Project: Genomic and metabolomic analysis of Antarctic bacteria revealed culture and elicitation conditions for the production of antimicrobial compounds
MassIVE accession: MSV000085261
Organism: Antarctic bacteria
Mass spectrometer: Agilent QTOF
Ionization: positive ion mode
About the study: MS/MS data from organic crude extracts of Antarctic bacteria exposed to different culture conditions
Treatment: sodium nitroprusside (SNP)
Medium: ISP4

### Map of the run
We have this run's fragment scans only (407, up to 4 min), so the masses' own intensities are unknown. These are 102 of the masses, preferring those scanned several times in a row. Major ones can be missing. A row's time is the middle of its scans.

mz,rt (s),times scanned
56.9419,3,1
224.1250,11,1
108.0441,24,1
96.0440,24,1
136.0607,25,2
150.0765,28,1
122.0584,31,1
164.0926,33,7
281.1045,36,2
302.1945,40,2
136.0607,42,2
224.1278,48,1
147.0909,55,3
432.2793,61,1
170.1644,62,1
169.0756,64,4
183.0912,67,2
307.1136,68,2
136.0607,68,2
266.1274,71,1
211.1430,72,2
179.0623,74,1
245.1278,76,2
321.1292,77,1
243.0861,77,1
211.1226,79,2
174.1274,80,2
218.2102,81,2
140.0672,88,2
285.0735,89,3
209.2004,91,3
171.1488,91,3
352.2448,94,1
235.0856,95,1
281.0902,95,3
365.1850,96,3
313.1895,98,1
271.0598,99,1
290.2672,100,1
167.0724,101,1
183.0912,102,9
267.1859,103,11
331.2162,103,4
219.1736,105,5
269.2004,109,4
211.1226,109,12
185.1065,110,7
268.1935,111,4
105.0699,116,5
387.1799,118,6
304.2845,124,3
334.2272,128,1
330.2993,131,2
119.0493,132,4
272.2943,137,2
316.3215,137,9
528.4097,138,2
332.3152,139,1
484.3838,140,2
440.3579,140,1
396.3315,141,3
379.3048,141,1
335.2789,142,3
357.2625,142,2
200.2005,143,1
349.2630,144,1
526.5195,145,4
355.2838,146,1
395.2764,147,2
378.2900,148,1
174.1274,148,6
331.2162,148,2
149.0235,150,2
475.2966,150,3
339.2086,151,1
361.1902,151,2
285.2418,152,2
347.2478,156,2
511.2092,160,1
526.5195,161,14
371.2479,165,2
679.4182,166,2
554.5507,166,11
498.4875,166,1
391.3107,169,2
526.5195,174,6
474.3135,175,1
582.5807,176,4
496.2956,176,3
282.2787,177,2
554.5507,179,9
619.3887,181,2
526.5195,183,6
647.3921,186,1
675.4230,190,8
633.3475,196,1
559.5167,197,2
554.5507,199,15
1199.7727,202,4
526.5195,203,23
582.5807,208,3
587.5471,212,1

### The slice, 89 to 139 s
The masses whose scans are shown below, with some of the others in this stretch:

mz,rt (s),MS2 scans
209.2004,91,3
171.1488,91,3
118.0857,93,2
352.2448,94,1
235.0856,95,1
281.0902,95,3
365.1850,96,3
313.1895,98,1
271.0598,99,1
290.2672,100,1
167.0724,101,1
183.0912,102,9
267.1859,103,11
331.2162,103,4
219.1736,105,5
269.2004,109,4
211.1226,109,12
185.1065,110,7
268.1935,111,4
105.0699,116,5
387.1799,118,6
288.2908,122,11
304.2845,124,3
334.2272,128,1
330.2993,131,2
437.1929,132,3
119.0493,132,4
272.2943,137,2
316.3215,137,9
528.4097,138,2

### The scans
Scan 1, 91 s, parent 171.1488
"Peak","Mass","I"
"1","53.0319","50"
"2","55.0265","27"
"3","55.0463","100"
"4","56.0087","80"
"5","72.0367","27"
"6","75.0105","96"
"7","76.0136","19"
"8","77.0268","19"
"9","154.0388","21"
Composition C9H19N2O+; not identified further. A better scan would help confirm this. Some main peaks are unassigned, so the spectrum may be mixed.

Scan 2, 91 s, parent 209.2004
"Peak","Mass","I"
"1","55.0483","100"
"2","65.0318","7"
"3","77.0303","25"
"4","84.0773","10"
Composition C13H25N2+; not identified further. A better scan would help confirm this. Some main peaks are unassigned, so the spectrum may be mixed.

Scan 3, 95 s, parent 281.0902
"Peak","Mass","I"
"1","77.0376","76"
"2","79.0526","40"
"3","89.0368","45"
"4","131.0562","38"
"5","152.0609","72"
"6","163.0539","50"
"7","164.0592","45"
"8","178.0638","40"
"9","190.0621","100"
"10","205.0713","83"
Ion C16H13N2O3+, likely [M+H]+ of C16H12N2O3; structure open.

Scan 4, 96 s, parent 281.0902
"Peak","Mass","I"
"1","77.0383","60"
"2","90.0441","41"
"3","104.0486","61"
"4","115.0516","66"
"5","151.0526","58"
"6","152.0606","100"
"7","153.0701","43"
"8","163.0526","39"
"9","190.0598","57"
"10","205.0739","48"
Ion C16H13N2O3+, likely [M+H]+ of C16H12N2O3; structure open. A better scan would help confirm this.
Peak assignments: 77.0383 = C6H5+ | 104.0486 = C7H6N+ | 151.0526 = C12H7+ | 153.0701 = C12H9+ | 163.0526 = C13H7+ | 205.0739 = C14H9N2+

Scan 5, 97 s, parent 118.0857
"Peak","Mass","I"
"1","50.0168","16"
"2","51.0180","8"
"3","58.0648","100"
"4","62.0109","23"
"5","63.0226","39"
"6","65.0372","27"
Best ion formula, uncertain: C5H12NO2+.
Peak assignments: 58.0648 = C3H8N+ | 65.0372 = C5H5+

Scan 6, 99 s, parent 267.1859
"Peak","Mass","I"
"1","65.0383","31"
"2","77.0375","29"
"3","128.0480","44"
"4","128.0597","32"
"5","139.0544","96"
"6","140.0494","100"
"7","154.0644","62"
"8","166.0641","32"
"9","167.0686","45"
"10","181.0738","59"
Probably not a sample metabolite as such: calcium adduct ion, CaC14H29NO+.

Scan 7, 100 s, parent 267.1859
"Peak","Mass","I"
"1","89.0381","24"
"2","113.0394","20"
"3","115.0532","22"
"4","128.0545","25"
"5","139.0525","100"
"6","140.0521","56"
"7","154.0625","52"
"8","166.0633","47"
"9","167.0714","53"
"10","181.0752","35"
Probably not a sample metabolite as such: calcium adduct ion, CaC14H29NO+.

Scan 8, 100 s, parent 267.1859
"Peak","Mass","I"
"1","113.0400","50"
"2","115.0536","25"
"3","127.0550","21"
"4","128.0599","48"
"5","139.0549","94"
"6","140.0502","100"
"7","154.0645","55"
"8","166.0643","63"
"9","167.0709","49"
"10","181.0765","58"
Probably not a sample metabolite as such: calcium adduct ion, CaC14H29NO+.

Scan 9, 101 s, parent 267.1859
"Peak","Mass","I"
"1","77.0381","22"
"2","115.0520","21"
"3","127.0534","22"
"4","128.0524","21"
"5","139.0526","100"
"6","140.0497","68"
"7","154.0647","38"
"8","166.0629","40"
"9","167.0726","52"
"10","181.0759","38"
Probably not a sample metabolite as such: calcium adduct ion, CaC14H29NO+.

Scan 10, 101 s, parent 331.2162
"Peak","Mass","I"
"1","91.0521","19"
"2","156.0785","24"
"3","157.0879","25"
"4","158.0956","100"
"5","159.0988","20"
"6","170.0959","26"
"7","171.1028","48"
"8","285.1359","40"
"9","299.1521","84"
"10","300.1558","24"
Tentatively CN1C(=CC2=[N+](C)c3ccccc3C2(C)C)C(C)(C)c2ccccc21 (C23H27N2, [M]+).
Structure candidates for C23H27N2 [M]+, most likely first: CN1C(=CC2=[N+](C)c3ccccc3C2(C)C)C(C)(C)c2ccccc21, p=0.60 | not listed, p=0.40
Peak assignments: 158.0956 = C11H12N+ | 170.0959 = C12H12N+

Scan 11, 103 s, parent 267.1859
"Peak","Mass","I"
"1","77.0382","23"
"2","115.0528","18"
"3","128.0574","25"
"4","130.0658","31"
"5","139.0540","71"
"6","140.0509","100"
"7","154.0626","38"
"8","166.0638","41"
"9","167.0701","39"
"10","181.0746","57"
Probably not a sample metabolite as such: calcium adduct ion, CaC14H29NO+.

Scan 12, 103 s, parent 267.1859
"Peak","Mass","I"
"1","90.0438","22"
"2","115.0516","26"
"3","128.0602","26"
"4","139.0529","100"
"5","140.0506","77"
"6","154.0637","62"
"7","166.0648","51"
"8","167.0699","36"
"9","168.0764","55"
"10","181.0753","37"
Probably not a sample metabolite as such: calcium adduct ion, CaC14H29NO+.

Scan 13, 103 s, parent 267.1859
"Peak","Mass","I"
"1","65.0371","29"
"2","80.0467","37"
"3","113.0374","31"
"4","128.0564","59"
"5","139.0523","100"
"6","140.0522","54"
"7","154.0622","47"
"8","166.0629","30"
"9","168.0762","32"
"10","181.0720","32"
Probably not a sample metabolite as such: calcium adduct ion, CaC14H29NO+.

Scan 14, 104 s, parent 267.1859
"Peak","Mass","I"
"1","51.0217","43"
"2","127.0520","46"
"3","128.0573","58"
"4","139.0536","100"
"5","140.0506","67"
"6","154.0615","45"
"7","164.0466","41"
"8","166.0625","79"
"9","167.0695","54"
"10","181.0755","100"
Probably not a sample metabolite as such: calcium adduct ion, CaC14H29NO+.

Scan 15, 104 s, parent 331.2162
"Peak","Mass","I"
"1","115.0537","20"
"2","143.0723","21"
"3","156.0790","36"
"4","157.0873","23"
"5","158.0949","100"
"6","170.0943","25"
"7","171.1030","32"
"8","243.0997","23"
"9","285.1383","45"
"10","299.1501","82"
Tentatively CN1C(=CC2=[N+](C)c3ccccc3C2(C)C)C(C)(C)c2ccccc21 (C23H27N2, [M]+).
Structure candidates for C23H27N2 [M]+, most likely first: CN1C(=CC2=[N+](C)c3ccccc3C2(C)C)C(C)(C)c2ccccc21, p=0.59 | not listed, p=0.41
Peak assignments: 115.0537 = C9H7+ | 156.0790 = C11H10N+ | 158.0949 = C11H12N+ | 170.0943 = C12H12N+

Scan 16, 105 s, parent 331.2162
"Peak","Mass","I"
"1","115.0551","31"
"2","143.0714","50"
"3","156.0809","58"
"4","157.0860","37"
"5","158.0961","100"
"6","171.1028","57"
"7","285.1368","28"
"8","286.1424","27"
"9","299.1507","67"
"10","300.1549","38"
Tentatively CN1C(=CC2=[N+](C)c3ccccc3C2(C)C)C(C)(C)c2ccccc21 (C23H27N2, [M]+).
Structure candidates for C23H27N2 [M]+, most likely first: CN1C(=CC2=[N+](C)c3ccccc3C2(C)C)C(C)(C)c2ccccc21, p=0.59 | not listed, p=0.41
Peak assignments: 115.0551 = C9H7+ | 156.0809 = C11H10N+ | 158.0961 = C11H12N+

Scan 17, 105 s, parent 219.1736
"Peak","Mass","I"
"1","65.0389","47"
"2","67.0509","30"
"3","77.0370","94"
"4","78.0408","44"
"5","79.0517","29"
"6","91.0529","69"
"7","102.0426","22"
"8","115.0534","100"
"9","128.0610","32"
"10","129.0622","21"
Ion C15H23O+, likely [M+H]+ of C15H22O; structure open. A better scan would help confirm this.
Peak assignments: 65.0389 = C5H5+ | 77.0370 = C6H5+ | 91.0529 = C7H7+ | 115.0534 = C9H7+

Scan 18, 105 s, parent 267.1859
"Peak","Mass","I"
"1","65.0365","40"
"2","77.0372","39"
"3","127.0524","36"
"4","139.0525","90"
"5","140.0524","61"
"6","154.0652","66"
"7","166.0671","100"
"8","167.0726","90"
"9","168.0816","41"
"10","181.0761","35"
Probably not a sample metabolite as such: calcium adduct ion, CaC14H29NO+.

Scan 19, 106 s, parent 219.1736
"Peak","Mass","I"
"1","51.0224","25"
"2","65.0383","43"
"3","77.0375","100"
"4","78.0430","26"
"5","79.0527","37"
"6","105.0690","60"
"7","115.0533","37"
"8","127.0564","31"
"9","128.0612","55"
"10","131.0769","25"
Best ion formula, uncertain: C15H23O+.
Peak assignments: 51.0224 = C4H3+ | 65.0383 = C5H5+ | 77.0375 = C6H5+ | 79.0527 = C6H7+ | 105.0690 = C8H9+ | 115.0533 = C9H7+

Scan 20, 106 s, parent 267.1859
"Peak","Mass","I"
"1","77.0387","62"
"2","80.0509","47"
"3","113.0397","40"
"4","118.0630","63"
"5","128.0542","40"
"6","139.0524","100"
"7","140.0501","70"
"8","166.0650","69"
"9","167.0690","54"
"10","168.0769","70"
Composition C18H23N2+; not identified further. A better scan would help confirm this.
Peak assignments: 77.0387 = C6H5+ | 113.0397 = C9H5+ | 139.0524 = C11H7+ | 140.0501 = C10H6N+ | 166.0650 = C12H8N+

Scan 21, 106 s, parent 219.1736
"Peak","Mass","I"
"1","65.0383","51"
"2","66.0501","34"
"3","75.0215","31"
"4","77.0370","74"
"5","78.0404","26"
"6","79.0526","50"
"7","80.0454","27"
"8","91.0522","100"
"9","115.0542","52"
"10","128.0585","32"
Composition C15H23O+; not identified further. A better scan would help confirm this. Some main peaks are unassigned, so the spectrum may be mixed.

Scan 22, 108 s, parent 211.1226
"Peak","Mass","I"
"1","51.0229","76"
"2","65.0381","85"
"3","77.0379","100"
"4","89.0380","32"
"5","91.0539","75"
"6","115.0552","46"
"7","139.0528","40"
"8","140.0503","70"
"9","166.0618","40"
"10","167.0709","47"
Ion C14H15N2+, likely [M+H]+ of C14H14N2; structure open.
Structure candidates for C14H14N2 [M+H]+, most likely first: N,N-diphenylaziridin-1-amine, c1ccc(N(c2ccccc2)N2CC2)cc1, p=0.07 | 2-ethenyl-1,1-diphenylhydrazine, C=CNN(c1ccccc1)c1ccccc1, p=0.05 | not listed, p=0.88
Peak assignments: 51.0229 = C4H3+ | 65.0381 = C5H5+ | 77.0379 = C6H5+ | 89.0380 = C7H5+ | 91.0539 = C7H7+ | 115.0552 = C9H7+ | 139.0528 = C11H7+ | 140.0503 = C10H6N+

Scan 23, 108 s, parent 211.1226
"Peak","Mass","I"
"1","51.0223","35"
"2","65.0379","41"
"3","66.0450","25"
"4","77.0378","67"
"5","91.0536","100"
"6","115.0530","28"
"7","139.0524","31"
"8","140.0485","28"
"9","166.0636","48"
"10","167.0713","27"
Ion C14H15N2+, likely [M+H]+ of C14H14N2; structure open.
Structure candidates for C14H14N2 [M+H]+, most likely first: N,N-diphenylaziridin-1-amine, c1ccc(N(c2ccccc2)N2CC2)cc1, p=0.07 | 2-ethenyl-1,1-diphenylhydrazine, C=CNN(c1ccccc1)c1ccccc1, p=0.05 | not listed, p=0.88
Peak assignments: 51.0223 = C4H3+ | 65.0379 = C5H5+ | 77.0378 = C6H5+ | 91.0536 = C7H7+ | 115.0530 = C9H7+ | 139.0524 = C11H7+ | 140.0485 = C10H6N+ | 166.0636 = C12H8N+

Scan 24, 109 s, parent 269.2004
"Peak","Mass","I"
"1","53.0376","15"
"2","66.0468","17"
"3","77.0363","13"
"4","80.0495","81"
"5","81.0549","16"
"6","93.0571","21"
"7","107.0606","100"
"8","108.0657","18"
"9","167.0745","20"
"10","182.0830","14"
Likely 6PPD, CC(C)CC(C)Nc1ccc(Nc2ccccc2)cc1 (C18H24N2, [M+H]+). Likely class: Organonitrogen compounds.
Structure candidates for C18H24N2 [M+H]+, most likely first: 6PPD, CC(C)CC(C)Nc1ccc(Nc2ccccc2)cc1, p=0.87 | 4-N-hexan-2-yl-1-N-phenylbenzene-1,4-diamine, CCCCC(C)Nc1ccc(Nc2ccccc2)cc1, p=0.04 | not listed, p=0.09
Peak assignments: 53.0376 = C4H5+ | 80.0495 = C5H6N+ | 107.0606 = C6H7N2+

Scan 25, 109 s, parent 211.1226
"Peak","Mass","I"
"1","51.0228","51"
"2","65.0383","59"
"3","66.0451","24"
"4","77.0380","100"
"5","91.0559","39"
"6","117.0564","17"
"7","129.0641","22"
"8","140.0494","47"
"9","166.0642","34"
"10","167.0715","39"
Ion C14H15N2+, likely [M+H]+ of C14H14N2; structure open.
Structure candidates for C14H14N2 [M+H]+, most likely first: N,N-diphenylaziridin-1-amine, c1ccc(N(c2ccccc2)N2CC2)cc1, p=0.07 | 2-ethenyl-1,1-diphenylhydrazine, C=CNN(c1ccccc1)c1ccccc1, p=0.05 | not listed, p=0.88
Peak assignments: 51.0228 = C4H3+ | 65.0383 = C5H5+ | 77.0380 = C6H5+ | 140.0494 = C10H6N+ | 166.0642 = C12H8N+

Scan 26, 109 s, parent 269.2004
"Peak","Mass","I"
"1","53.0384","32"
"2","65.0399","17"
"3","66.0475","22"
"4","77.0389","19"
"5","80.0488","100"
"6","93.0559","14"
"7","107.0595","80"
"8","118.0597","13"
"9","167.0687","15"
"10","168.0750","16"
Likely 6PPD, CC(C)CC(C)Nc1ccc(Nc2ccccc2)cc1 (C18H24N2, [M+H]+).
Structure candidates for C18H24N2 [M+H]+, most likely first: 6PPD, CC(C)CC(C)Nc1ccc(Nc2ccccc2)cc1, p=0.86 | 4-N-hexan-2-yl-1-N-phenylbenzene-1,4-diamine, CCCCC(C)Nc1ccc(Nc2ccccc2)cc1, p=0.04 | not listed, p=0.10
Peak assignments: 53.0384 = C4H5+ | 65.0399 = C5H5+ | 77.0389 = C6H5+ phenyl | 80.0488 = C5H6N+ | 107.0595 = C6H7N2+

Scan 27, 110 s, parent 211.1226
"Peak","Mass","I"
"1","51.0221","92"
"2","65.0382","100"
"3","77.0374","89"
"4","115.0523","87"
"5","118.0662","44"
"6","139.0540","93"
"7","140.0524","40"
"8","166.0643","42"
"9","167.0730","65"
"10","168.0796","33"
Ion C14H15N2+, likely [M+H]+ of C14H14N2; structure open.
Structure candidates for C14H14N2 [M+H]+, most likely first: N,N-diphenylaziridin-1-amine, c1ccc(N(c2ccccc2)N2CC2)cc1, p=0.07 | 2-ethenyl-1,1-diphenylhydrazine, C=CNN(c1ccccc1)c1ccccc1, p=0.05 | not listed, p=0.88
Peak assignments: 51.0221 = C4H3+ | 65.0382 = C5H5+ | 77.0374 = C6H5+ | 115.0523 = C9H7+ | 118.0662 = C8H8N+ | 139.0540 = C11H7+ | 166.0643 = C12H8N+ | 168.0796 = C12H10N+

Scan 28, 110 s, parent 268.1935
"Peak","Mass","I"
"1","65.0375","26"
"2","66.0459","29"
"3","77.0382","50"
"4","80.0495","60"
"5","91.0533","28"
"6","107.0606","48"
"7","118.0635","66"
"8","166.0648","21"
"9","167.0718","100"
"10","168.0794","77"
No annotation.

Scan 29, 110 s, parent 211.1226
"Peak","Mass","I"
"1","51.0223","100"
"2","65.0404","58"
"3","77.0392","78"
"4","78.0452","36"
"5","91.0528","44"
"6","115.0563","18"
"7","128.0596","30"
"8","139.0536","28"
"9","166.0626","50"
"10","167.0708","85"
Ion C14H15N2+, likely [M+H]+ of C14H14N2; structure open.
Structure candidates for C14H14N2 [M+H]+, most likely first: N,N-diphenylaziridin-1-amine, c1ccc(N(c2ccccc2)N2CC2)cc1, p=0.07 | 2-ethenyl-1,1-diphenylhydrazine, C=CNN(c1ccccc1)c1ccccc1, p=0.05 | not listed, p=0.88
Peak assignments: 51.0223 = C4H3+ | 77.0392 = C6H5+ | 91.0528 = C7H7+ | 139.0536 = C11H7+

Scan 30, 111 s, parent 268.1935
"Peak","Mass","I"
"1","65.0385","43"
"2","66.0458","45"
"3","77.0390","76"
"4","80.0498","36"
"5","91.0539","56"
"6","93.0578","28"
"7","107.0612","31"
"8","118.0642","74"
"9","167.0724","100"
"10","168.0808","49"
Small ions: 80.0498 C5H6N+, 77.0390 C6H5+, 65.0385 C5H5+.

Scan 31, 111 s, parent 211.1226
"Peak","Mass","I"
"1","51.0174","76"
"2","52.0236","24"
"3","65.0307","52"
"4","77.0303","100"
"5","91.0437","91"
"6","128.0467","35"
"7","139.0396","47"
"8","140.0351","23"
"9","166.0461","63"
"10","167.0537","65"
Best ion formula, uncertain: C14H15N2+. A better scan would help confirm this. Some main peaks are unassigned, so the spectrum may be mixed.

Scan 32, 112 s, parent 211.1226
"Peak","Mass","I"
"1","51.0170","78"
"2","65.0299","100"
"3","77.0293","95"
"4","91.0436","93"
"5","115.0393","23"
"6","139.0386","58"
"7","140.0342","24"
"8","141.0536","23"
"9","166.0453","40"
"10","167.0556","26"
Best ion formula, uncertain: C14H15N2+. A better scan would help confirm this. Some main peaks are unassigned, so the spectrum may be mixed.

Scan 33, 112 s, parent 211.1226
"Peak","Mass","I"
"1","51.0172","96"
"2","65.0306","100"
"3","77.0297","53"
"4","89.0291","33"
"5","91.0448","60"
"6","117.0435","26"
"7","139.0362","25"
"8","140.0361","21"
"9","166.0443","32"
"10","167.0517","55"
Best ion formula, uncertain: C14H15N2+. A better scan would help confirm this. Some main peaks are unassigned, so the spectrum may be mixed.

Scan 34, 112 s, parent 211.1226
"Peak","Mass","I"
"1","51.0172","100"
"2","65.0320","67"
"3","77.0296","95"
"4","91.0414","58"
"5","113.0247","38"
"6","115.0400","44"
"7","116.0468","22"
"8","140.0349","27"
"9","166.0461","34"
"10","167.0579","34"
Best ion formula, uncertain: C14H15N2+. A better scan would help confirm this. Some main peaks are unassigned, so the spectrum may be mixed.

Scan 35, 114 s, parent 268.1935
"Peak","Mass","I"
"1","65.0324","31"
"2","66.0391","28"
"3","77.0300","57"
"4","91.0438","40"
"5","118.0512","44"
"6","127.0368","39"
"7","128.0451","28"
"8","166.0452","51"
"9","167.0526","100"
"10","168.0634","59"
Unassigned.

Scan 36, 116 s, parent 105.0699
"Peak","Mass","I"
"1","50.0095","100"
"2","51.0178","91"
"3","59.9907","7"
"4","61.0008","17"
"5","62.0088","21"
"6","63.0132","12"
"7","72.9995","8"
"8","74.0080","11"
Composition C8H9+; not identified further. Some main peaks are unassigned, so the spectrum may be mixed.

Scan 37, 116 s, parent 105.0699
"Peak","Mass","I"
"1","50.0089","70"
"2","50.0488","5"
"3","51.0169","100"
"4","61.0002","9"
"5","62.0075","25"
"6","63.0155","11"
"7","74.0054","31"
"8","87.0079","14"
Composition C8H9+; not identified further. Some main peaks are unassigned, so the spectrum may be mixed.

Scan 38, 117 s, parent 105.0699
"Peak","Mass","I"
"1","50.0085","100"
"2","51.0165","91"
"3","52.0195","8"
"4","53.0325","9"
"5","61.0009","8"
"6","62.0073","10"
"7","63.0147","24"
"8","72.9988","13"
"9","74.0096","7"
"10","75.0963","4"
Composition C8H9+; not identified further. Some main peaks are unassigned, so the spectrum may be mixed.

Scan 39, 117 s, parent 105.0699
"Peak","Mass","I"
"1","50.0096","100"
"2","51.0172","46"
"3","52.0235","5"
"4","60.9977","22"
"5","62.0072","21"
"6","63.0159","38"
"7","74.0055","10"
Composition C8H9+; not identified further. Some main peaks are unassigned, so the spectrum may be mixed.

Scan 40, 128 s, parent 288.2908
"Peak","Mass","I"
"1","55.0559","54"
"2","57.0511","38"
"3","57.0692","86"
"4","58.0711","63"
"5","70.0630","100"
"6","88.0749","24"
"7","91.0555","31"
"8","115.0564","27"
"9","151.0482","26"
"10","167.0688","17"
Composition C17H38NO2+; not identified further. A better scan would help confirm this. Some main peaks are unassigned, so the spectrum may be mixed.

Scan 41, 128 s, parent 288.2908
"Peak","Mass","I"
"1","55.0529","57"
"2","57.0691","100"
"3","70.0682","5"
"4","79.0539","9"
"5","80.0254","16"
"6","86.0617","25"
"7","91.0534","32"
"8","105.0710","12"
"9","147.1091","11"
Composition C17H38NO2+; not identified further. A better scan would help confirm this.
Peak assignments: 55.0529 = C4H7+ | 57.0691 = C4H9+ | 79.0539 = C6H7+

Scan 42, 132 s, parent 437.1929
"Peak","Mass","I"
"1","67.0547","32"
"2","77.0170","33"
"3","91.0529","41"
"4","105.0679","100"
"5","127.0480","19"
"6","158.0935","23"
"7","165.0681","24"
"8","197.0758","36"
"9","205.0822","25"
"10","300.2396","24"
Best ion formula, uncertain: C24H30NaO6+. A better scan would help confirm this.
Structure candidates for C24H30O6 [M+Na]+, most likely first: Eplerenone, COC(=O)C1CC2=CC(=O)CCC2(C)C23OC2CC2(C)C(CCC24CCC(=O)O4)C13, p=0.24 | not listed, p=0.76
Peak assignments: 67.0547 = C5H7+ | 197.0758 = C8H14NaO4+ | 205.0822 = C10H14NaO3+

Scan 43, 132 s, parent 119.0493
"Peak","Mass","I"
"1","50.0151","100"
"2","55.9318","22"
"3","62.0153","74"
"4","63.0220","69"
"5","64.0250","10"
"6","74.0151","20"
Ion C8H7O+, likely [M+H]+ of C8H6O; structure open.
Peak assignments: 63.0220 = C5H3+

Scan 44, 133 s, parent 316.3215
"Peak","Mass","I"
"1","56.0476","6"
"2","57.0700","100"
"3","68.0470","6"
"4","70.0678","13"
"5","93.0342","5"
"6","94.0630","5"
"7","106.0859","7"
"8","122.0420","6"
Composition C19H42NO2+; not identified further. A better scan would help confirm this.
Peak assignments: 57.0700 = C4H9+ | 106.0859 = C4H12NO2+

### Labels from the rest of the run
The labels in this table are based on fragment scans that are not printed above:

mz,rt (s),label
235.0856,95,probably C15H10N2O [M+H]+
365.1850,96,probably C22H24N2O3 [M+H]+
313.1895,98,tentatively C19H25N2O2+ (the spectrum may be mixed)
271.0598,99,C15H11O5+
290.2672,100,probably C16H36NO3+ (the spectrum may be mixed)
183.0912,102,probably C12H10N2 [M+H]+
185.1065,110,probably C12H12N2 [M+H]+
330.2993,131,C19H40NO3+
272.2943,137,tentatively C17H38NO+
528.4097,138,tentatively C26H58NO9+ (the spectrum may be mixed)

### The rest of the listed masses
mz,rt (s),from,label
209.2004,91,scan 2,probably C13H25N2+ (the spectrum may be mixed)
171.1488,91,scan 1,probably C9H19N2O+ (the spectrum may be mixed)
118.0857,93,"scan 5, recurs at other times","tentatively C5H12NO2+ (perhaps background, or a peak's tail)"
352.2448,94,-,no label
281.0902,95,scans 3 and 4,probably C16H12N2O3 [M+H]+
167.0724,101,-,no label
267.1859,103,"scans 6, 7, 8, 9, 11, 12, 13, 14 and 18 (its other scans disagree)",probably a calcium adduct ion
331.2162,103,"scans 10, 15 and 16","tentatively CN1C(=CC2=[N+](C)c3ccccc3C2(C)C)C(C)(C)c2ccccc21, C23H27N2 [M]+, usually a lab contaminant"
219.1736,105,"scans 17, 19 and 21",probably C15H22O [M+H]+
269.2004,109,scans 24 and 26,"likely 6PPD, C18H24N2 [M+H]+, usually a lab contaminant"
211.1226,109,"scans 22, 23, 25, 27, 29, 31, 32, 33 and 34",probably C14H14N2 [M+H]+
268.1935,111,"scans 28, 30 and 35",no label
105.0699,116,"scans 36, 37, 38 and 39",probably C8H9+ (the spectrum may be mixed)
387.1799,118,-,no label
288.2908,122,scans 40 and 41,probably C17H38NO2+ (the spectrum may be mixed)
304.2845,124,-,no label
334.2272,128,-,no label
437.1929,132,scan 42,tentatively C24H30NaO6+
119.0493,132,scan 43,probably C8H6O [M+H]+
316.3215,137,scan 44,probably C19H42NO2+